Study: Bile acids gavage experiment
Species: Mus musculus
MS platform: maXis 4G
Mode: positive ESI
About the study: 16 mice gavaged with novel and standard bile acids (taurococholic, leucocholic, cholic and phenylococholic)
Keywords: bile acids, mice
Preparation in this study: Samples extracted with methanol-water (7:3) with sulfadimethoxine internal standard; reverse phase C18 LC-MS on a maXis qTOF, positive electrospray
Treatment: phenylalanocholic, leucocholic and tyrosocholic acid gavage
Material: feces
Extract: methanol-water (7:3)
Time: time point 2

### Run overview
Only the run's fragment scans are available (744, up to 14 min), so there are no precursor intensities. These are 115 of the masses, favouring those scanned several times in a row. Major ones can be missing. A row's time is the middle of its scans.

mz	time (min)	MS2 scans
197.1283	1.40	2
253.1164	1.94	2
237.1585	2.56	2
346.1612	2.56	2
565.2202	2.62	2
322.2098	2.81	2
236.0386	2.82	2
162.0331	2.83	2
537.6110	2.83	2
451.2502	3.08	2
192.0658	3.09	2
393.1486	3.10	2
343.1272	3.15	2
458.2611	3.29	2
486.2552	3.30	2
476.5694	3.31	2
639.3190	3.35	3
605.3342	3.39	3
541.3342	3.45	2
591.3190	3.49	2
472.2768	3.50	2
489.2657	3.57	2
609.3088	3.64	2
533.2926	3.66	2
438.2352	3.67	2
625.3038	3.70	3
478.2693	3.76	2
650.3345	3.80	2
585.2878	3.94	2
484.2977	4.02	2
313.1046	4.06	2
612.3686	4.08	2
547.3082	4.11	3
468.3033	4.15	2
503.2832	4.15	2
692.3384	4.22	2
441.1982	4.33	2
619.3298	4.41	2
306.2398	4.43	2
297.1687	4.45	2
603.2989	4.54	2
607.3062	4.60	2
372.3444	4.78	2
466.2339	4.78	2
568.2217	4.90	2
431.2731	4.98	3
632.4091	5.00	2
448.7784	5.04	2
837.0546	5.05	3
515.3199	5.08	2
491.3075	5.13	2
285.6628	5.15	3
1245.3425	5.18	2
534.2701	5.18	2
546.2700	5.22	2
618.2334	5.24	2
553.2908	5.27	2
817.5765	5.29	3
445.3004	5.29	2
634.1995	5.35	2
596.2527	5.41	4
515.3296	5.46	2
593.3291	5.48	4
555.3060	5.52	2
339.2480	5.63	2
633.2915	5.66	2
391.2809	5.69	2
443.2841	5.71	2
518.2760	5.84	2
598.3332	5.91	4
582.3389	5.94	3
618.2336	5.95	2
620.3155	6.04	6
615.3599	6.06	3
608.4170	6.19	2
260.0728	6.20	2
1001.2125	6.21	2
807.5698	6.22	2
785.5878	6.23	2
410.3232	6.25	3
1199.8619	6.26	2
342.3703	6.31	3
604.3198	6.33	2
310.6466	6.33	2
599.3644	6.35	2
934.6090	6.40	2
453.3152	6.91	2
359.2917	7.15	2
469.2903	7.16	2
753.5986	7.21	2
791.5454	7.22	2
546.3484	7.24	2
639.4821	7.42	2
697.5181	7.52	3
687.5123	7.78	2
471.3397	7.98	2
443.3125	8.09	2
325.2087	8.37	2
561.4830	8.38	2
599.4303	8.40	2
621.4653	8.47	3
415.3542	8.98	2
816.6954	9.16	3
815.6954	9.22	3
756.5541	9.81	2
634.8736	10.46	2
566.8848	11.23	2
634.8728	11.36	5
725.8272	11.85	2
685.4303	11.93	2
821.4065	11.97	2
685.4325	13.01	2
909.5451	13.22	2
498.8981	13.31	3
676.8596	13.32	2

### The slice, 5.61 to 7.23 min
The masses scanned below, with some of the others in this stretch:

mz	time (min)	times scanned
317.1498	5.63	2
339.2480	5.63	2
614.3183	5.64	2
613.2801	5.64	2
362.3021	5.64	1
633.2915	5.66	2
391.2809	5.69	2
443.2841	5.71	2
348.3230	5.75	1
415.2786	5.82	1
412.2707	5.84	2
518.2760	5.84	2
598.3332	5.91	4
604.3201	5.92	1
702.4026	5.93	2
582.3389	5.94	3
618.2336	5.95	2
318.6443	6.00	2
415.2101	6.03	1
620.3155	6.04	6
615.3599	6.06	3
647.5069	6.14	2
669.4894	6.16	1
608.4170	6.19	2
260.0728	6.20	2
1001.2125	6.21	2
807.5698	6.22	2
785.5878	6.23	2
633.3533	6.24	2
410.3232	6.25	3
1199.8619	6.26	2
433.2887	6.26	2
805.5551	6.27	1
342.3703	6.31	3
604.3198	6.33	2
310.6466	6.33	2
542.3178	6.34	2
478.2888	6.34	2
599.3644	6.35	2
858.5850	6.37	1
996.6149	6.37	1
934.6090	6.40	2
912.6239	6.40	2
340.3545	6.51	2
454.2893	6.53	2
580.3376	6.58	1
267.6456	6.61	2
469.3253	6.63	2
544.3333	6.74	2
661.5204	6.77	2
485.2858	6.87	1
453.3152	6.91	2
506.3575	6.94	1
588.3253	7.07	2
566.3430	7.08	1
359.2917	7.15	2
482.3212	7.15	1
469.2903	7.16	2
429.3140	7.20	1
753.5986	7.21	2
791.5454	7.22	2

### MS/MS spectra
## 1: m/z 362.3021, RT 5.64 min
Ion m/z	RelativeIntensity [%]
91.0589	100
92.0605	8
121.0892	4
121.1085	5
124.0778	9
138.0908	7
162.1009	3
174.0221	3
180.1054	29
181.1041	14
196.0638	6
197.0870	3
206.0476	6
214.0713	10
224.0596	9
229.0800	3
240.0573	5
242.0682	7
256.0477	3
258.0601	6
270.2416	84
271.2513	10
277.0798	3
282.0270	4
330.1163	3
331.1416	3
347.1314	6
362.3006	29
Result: Best ion formula, uncertain: C23H40NO2+. Much of the strong signal is not assigned to this ion.

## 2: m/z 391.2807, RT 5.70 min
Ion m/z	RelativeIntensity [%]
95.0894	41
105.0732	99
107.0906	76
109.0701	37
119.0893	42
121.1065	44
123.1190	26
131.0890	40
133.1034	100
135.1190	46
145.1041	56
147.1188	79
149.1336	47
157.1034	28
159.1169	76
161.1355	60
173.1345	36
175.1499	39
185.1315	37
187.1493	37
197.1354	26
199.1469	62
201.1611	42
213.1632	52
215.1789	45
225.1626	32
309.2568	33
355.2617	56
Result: Ion formula C24H39O4+; adduct and structure open. This scan alone may not settle the call. Much of the strong signal is not assigned to this ion.

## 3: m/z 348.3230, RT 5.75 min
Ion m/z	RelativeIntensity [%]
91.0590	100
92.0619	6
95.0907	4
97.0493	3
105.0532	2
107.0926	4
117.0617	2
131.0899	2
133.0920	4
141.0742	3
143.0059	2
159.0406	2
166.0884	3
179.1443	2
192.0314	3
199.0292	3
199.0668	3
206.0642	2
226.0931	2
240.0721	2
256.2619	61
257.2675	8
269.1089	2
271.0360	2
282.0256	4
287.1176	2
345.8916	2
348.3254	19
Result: Best ion formula, uncertain: C23H42NO+. This scan alone may not settle the call. Much of the strong signal is not assigned to this ion.

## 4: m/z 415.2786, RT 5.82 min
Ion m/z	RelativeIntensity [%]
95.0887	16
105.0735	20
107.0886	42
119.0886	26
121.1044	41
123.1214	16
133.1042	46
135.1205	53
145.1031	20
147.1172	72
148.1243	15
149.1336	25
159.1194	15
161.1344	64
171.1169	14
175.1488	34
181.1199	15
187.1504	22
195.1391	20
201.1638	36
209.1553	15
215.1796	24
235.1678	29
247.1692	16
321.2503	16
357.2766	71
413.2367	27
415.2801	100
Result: [M+Na]+ of C24H40O4; a weak lead is ChenoDeoxyCholic acid, CC(CCC(=O)O)C1CCC2C3C(O)CC4CC(O)CCC4(C)C3CCC12C or something close to it.

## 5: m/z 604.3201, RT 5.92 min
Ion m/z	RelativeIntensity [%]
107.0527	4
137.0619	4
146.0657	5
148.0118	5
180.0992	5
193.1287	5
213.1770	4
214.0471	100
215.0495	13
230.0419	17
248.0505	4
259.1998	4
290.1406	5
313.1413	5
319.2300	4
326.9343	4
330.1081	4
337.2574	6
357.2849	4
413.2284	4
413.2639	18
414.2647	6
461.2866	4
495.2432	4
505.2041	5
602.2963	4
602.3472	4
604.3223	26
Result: C34H47NNaO7+; most likely C34H47NO7 as [M+Na]+. No structure assigned. Estimated probability 0.86. Likely class: Steroids and steroid derivatives. This ion alone may not settle the call.
Peaks: 180.0992 = C8H15NNaO2+; 214.0471 = C10H9NNaO3+; 230.0419 = C10H9NNaO4+; 290.1406 = C16H20NO4+; 313.1413 = C17H22NaO4+; 337.2574 = C17H37O6+; 413.2284 = C23H34NaO5+ loss of C11H13NO2; 413.2639 = C24H38NaO4+ loss of C10H9NO3; 604.3223 = C34H47NNaO7+ precursor

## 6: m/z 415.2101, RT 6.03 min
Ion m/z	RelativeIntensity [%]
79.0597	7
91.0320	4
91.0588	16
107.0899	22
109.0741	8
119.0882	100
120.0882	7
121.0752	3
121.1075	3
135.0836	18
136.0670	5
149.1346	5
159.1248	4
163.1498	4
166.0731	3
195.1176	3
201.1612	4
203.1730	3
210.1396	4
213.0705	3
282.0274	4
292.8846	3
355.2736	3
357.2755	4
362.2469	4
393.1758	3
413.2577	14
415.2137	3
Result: C24H31O6+; most likely C24H30O6 as [M+H]+. No structure assigned. Much of the strong signal is not assigned to this ion.

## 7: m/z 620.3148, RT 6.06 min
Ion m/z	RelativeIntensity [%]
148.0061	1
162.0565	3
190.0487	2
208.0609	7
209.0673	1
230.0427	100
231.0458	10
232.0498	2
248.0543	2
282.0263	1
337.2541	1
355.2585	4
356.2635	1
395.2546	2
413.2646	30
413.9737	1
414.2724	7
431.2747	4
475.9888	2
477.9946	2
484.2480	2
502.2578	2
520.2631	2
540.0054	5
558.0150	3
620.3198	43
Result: Formula candidates: C29H51NO11P+ 0.18.

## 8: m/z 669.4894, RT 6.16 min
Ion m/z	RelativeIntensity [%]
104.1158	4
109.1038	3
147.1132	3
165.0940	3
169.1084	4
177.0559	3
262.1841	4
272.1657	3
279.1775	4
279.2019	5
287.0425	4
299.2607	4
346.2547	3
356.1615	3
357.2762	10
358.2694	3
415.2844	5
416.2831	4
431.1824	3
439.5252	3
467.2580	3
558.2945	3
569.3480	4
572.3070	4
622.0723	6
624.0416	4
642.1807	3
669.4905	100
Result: Best ion formula, uncertain: C36H70NaO9+. This ion alone may not settle the call.

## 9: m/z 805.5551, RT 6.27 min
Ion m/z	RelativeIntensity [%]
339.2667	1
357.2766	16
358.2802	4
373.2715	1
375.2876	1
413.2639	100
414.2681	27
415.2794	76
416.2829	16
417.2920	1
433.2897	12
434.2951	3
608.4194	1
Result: [M+Na]+ of C48H78O8; a weak lead is CC(CCC(=O)O)C1CCC2C3C(O)CC4CC(OC(=O)CCC(C)C5CCC6C7C(O)CC8CC(O)CCC8(C)C7CC(O)C56C)CCC4(C)C3CCC12C or something close to it. This ion alone may not settle the call. Estimated probability 0.51.
Peaks: 413.2639 = C24H38NaO4+; 415.2794 = C24H40NaO4+

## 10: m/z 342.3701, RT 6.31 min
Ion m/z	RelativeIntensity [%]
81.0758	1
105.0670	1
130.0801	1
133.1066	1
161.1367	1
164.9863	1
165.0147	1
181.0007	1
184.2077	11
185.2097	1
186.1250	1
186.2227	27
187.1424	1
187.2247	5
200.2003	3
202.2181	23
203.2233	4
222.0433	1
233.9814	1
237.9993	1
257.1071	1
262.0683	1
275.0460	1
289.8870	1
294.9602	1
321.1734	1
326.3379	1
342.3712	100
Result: Best ion formula, uncertain: C22H48NO+. This scan alone may not settle the call. Estimated probability 0.75.
Peaks: 184.2077 = C12H26N+ loss of C10H22O; 186.2227 = C12H28N+ loss of C10H20O; 200.2003 = C12H26NO+ loss of C10H22; 202.2181 = C12H28NO+ loss of C10H20; 342.3712 = C22H48NO+ precursor

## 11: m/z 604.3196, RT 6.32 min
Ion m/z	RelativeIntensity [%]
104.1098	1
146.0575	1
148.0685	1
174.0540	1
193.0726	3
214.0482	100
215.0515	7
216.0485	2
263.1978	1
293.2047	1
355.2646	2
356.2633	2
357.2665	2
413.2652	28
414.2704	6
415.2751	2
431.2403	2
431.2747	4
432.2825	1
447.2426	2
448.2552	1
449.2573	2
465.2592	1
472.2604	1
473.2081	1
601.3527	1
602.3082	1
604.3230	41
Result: Best ion formula, uncertain: C34H47NNaO7+. Estimated probability 0.64.
Peaks: 214.0482 = C10H9NNaO3+; 413.2652 = C24H38NaO4+ loss of C10H9NO3; 604.3230 = C34H47NNaO7+ precursor
Ranked candidates for C34H47NO7 [M+Na]+: CC(CCC(=O)O)C1CCC2C3C(O)CC4CC(OC(=O)CC5C(=O)Nc6ccccc65)CCC4(C)C3CC(O)C12C (in silico): 0.23; not listed: 0.77

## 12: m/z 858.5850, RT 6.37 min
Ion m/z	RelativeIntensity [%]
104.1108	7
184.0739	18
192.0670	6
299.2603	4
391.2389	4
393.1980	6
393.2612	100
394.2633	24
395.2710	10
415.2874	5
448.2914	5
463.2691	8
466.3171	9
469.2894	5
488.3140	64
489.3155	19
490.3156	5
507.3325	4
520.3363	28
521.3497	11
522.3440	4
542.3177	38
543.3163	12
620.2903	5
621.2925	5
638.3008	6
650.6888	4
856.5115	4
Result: Best ion formula, uncertain: C46H85NO11P+. This scan alone may not settle the call. Estimated probability 0.67.
Peaks: 184.0739 = C5H15NO4P+; 192.0670 = C10H10NO3+; 448.2914 = C22H42NO8+; 466.3171 = C26H44NO6+; 488.3140 = C25H47NO6P+; 507.3325 = C29H47O7+; 520.3363 = C30H48O7+•; 521.3497 = C30H49O7+; 522.3440 = C29H48NO7+

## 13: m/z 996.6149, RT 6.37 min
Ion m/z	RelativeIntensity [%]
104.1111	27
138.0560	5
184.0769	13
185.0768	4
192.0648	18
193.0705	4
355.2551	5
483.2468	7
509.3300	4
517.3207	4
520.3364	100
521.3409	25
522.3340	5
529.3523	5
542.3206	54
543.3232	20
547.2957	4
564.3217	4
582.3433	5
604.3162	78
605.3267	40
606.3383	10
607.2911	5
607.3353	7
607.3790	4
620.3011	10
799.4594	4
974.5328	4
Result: Best ion formula, uncertain: C48H97NNaO14P2+. This ion alone may not settle the call. Much of the strong signal is not assigned to this ion.

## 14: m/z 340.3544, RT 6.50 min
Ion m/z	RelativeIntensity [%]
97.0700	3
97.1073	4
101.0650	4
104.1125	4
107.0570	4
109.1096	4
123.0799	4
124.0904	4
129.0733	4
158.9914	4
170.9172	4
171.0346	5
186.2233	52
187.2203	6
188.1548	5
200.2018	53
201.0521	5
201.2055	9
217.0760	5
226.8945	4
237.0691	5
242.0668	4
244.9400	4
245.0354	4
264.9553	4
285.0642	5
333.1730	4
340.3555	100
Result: Best ion formula, uncertain: C22H46NO+. Estimated probability 0.80.
Peaks: 186.2233 = C12H28N+ loss of C10H18O; 200.2018 = C12H26NO+ loss of C10H20; 340.3555 = C22H46NO+ precursor

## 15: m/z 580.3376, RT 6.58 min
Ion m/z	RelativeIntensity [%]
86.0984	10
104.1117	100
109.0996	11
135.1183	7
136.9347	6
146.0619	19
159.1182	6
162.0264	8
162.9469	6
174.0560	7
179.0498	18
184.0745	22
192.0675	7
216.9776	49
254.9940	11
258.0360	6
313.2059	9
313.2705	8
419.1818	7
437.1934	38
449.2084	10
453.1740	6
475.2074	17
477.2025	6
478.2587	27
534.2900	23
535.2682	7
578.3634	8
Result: Best ion formula, uncertain: C30H50N3O6S+. This scan alone may not settle the call.

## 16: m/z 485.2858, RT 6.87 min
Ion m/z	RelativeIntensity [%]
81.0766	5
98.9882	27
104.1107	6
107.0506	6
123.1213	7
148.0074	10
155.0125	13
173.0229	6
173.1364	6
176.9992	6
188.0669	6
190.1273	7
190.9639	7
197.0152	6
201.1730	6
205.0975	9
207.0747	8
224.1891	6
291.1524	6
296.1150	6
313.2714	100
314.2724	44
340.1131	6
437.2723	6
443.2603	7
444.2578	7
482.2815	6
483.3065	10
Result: Ion formula C22H46O9P+; adduct and structure open.

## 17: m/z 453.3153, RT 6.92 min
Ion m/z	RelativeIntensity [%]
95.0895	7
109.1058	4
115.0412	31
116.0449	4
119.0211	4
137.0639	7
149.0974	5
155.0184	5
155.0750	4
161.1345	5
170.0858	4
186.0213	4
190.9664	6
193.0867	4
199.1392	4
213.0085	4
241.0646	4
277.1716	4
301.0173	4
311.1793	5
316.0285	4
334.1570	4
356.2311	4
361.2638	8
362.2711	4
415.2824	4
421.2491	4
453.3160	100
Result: Best ion formula, uncertain: C24H46NaO6+. This scan alone may not settle the call.

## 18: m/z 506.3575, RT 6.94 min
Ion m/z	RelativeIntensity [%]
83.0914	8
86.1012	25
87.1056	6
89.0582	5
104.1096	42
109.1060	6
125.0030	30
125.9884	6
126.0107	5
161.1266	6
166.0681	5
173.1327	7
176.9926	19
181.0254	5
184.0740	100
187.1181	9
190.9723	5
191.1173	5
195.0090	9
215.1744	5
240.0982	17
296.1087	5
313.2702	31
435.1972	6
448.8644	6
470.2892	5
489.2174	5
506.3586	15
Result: Ion formula C26H53NO6P+; adduct and structure open. Estimated probability 1.00. Likely class: Glycerophospholipids.
Peaks: 173.1327 = C13H17+; 181.0254 = C5H10O5P+; 184.0740 = C5H15NO4P+; 240.0982 = C8H19NO5P+; 506.3586 = C26H53NO6P+ precursor

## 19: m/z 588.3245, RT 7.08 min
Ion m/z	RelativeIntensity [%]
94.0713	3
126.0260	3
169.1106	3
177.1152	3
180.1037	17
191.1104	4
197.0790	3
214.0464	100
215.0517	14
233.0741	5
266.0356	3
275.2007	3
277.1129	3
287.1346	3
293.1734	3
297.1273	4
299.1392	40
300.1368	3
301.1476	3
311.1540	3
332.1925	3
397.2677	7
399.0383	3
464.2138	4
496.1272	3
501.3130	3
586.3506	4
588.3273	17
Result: C34H47NNaO6+; most likely C34H47NO6 as [M+Na]+. No structure assigned. This ion alone may not settle the call. Estimated probability 0.80.
Peaks: 214.0464 = C10H9NNaO3+; 299.1392 = C20H20NaO+; 588.3273 = C34H47NNaO6+ precursor

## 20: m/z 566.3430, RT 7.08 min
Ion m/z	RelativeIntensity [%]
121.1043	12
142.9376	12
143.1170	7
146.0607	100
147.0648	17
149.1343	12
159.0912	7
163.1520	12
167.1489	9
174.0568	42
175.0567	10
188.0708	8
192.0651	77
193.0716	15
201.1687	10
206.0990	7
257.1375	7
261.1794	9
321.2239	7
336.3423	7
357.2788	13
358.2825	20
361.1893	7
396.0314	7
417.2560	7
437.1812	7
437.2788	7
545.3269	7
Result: Comes out with scan 19, and together they fit one molecule, C34H47NO6, as [M+Na]+ there and [M+H]+ here. That would make the ion C34H48NO6+.
Peaks: 146.0607 = C9H8NO+; 188.0708 = C11H10NO2+; 192.0651 = C10H10NO3+; 193.0716 = C7H13O6+; 257.1375 = C13H21O5+; 321.2239 = C23H29O+; 357.2788 = C24H37O2+; 417.2560 = C32H33+
Ranked candidates for C34H47NO6 [M+H]+: CC(CCC(=O)O)C1CCC2C3C(O)CC4CC(OC(=O)CC5C(=O)Nc6ccccc65)CCC4(C)C3CCC12C (in silico): 0.14; CC(CCC(=O)O)C1CCC2C3CC(O)C4CC(OC(=O)CC5C(=O)Nc6ccccc65)CCC4(C)C3CCC12C (in silico): 0.04; not listed: 0.82

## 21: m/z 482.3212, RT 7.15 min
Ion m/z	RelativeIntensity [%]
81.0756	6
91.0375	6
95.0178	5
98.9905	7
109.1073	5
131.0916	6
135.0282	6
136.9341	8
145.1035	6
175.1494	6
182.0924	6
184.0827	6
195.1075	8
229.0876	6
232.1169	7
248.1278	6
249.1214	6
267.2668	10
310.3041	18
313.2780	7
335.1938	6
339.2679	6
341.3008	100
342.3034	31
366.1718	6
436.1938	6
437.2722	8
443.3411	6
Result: Best ion formula, uncertain: C23H49NO7P+. This ion alone may not settle the call.

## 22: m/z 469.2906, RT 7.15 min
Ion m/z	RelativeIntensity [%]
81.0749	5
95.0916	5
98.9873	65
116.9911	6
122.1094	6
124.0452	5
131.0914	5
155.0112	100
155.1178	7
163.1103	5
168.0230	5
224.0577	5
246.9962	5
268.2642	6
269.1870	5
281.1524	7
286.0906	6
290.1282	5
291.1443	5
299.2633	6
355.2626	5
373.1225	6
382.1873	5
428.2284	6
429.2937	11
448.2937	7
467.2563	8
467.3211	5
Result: Tentatively the lipid LPG O-16:1 (C22H45O8P, [M+H]+). This scan alone may not settle the call. Estimated probability 0.64.
Peaks: 155.0112 = C3H8O5P+; 269.1870 = C12H30O4P+; 281.1524 = C12H26O5P+ loss of C10H20O3; 355.2626 = C17H40O5P+ loss of C5H6O3

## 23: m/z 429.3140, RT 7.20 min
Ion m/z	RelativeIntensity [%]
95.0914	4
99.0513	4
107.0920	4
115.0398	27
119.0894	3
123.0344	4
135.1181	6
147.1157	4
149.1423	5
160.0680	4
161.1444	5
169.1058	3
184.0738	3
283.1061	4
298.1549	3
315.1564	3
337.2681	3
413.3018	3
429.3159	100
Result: By mass alone: 135.1181 C10H15+, 115.0398 C5H7O3+.

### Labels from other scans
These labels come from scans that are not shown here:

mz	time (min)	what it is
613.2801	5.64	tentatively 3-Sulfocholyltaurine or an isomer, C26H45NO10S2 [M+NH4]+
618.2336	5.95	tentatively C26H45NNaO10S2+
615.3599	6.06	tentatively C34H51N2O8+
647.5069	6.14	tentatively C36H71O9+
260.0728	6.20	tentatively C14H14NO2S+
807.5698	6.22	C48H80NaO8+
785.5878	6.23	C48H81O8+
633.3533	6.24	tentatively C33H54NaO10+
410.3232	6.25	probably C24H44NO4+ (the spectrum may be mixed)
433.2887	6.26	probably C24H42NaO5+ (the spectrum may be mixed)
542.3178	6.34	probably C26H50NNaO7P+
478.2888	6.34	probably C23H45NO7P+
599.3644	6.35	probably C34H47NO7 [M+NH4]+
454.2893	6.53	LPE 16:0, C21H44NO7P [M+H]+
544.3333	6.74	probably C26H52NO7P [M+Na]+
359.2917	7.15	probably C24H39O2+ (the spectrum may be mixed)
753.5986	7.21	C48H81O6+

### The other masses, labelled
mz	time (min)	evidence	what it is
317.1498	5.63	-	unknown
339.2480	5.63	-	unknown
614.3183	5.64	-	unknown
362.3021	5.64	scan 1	tentatively C23H40NO2+ (the spectrum may be mixed)
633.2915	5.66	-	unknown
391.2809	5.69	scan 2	probably C24H39O4+ (the spectrum may be mixed)
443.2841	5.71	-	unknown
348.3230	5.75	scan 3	tentatively C23H42NO+ (the spectrum may be mixed)
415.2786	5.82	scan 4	tentatively ChenoDeoxyCholic acid or an isomer, C24H40O4 [M+Na]+
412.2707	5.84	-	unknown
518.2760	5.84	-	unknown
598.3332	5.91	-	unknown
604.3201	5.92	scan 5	probably C34H47NO7 [M+Na]+
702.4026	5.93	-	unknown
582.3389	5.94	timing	probably [M+H]+ of the molecule that gives 604.3201 (C34H47NO7)
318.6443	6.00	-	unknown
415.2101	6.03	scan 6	probably C24H30O6 [M+H]+ (the spectrum may be mixed)
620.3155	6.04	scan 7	unknown
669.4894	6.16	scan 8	tentatively C36H70NaO9+
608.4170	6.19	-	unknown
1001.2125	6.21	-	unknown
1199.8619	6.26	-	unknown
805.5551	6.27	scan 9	tentatively CC(CCC(=O)O)C1CCC2C3C(O)CC4CC(OC(=O)CCC(C)C5CCC6C7C(O)CC8CC(O)CCC8(C)C7CC(O)C56C)CCC4(C)C3CCC12C or an isomer, C48H78O8 [M+Na]+
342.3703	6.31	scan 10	tentatively C22H48NO+
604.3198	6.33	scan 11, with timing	probably [M+Na]+ of the molecule that gives 599.3644 (C34H47NO7)
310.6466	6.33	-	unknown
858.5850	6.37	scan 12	tentatively C46H85NO11P+
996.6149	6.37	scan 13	tentatively C48H97NNaO14P2+ (the spectrum may be mixed)
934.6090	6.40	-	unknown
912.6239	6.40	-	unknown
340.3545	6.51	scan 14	tentatively C22H46NO+
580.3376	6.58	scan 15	tentatively C30H50N3O6S+
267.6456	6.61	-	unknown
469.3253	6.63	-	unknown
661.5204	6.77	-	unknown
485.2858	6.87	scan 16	probably C22H46O9P+
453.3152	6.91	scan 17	tentatively C24H46NaO6+
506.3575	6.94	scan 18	C26H53NO6P+
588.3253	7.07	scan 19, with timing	probably [M+Na]+ of the molecule that gives 566.3430 (C34H47NO6)
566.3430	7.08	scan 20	probably C34H47NO6 [M+H]+
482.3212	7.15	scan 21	tentatively C23H49NO7P+
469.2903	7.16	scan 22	tentatively LPG O-16:1, C22H45O8P [M+H]+
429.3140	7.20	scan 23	unknown
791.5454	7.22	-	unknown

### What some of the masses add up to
- At 5.92 min, 2 masses probably come from one molecule, C34H47NO7: 604.3201 [M+Na]+ and 582.3389 [M+H]+.
- At 6.35 min, 2 masses probably come from one molecule, C34H47NO7: 599.3644 [M+NH4]+ and 604.3198 [M+Na]+.
- At 7.08 min, 2 masses probably come from one molecule, C34H47NO6: 566.3430 [M+H]+ and 588.3253 [M+Na]+.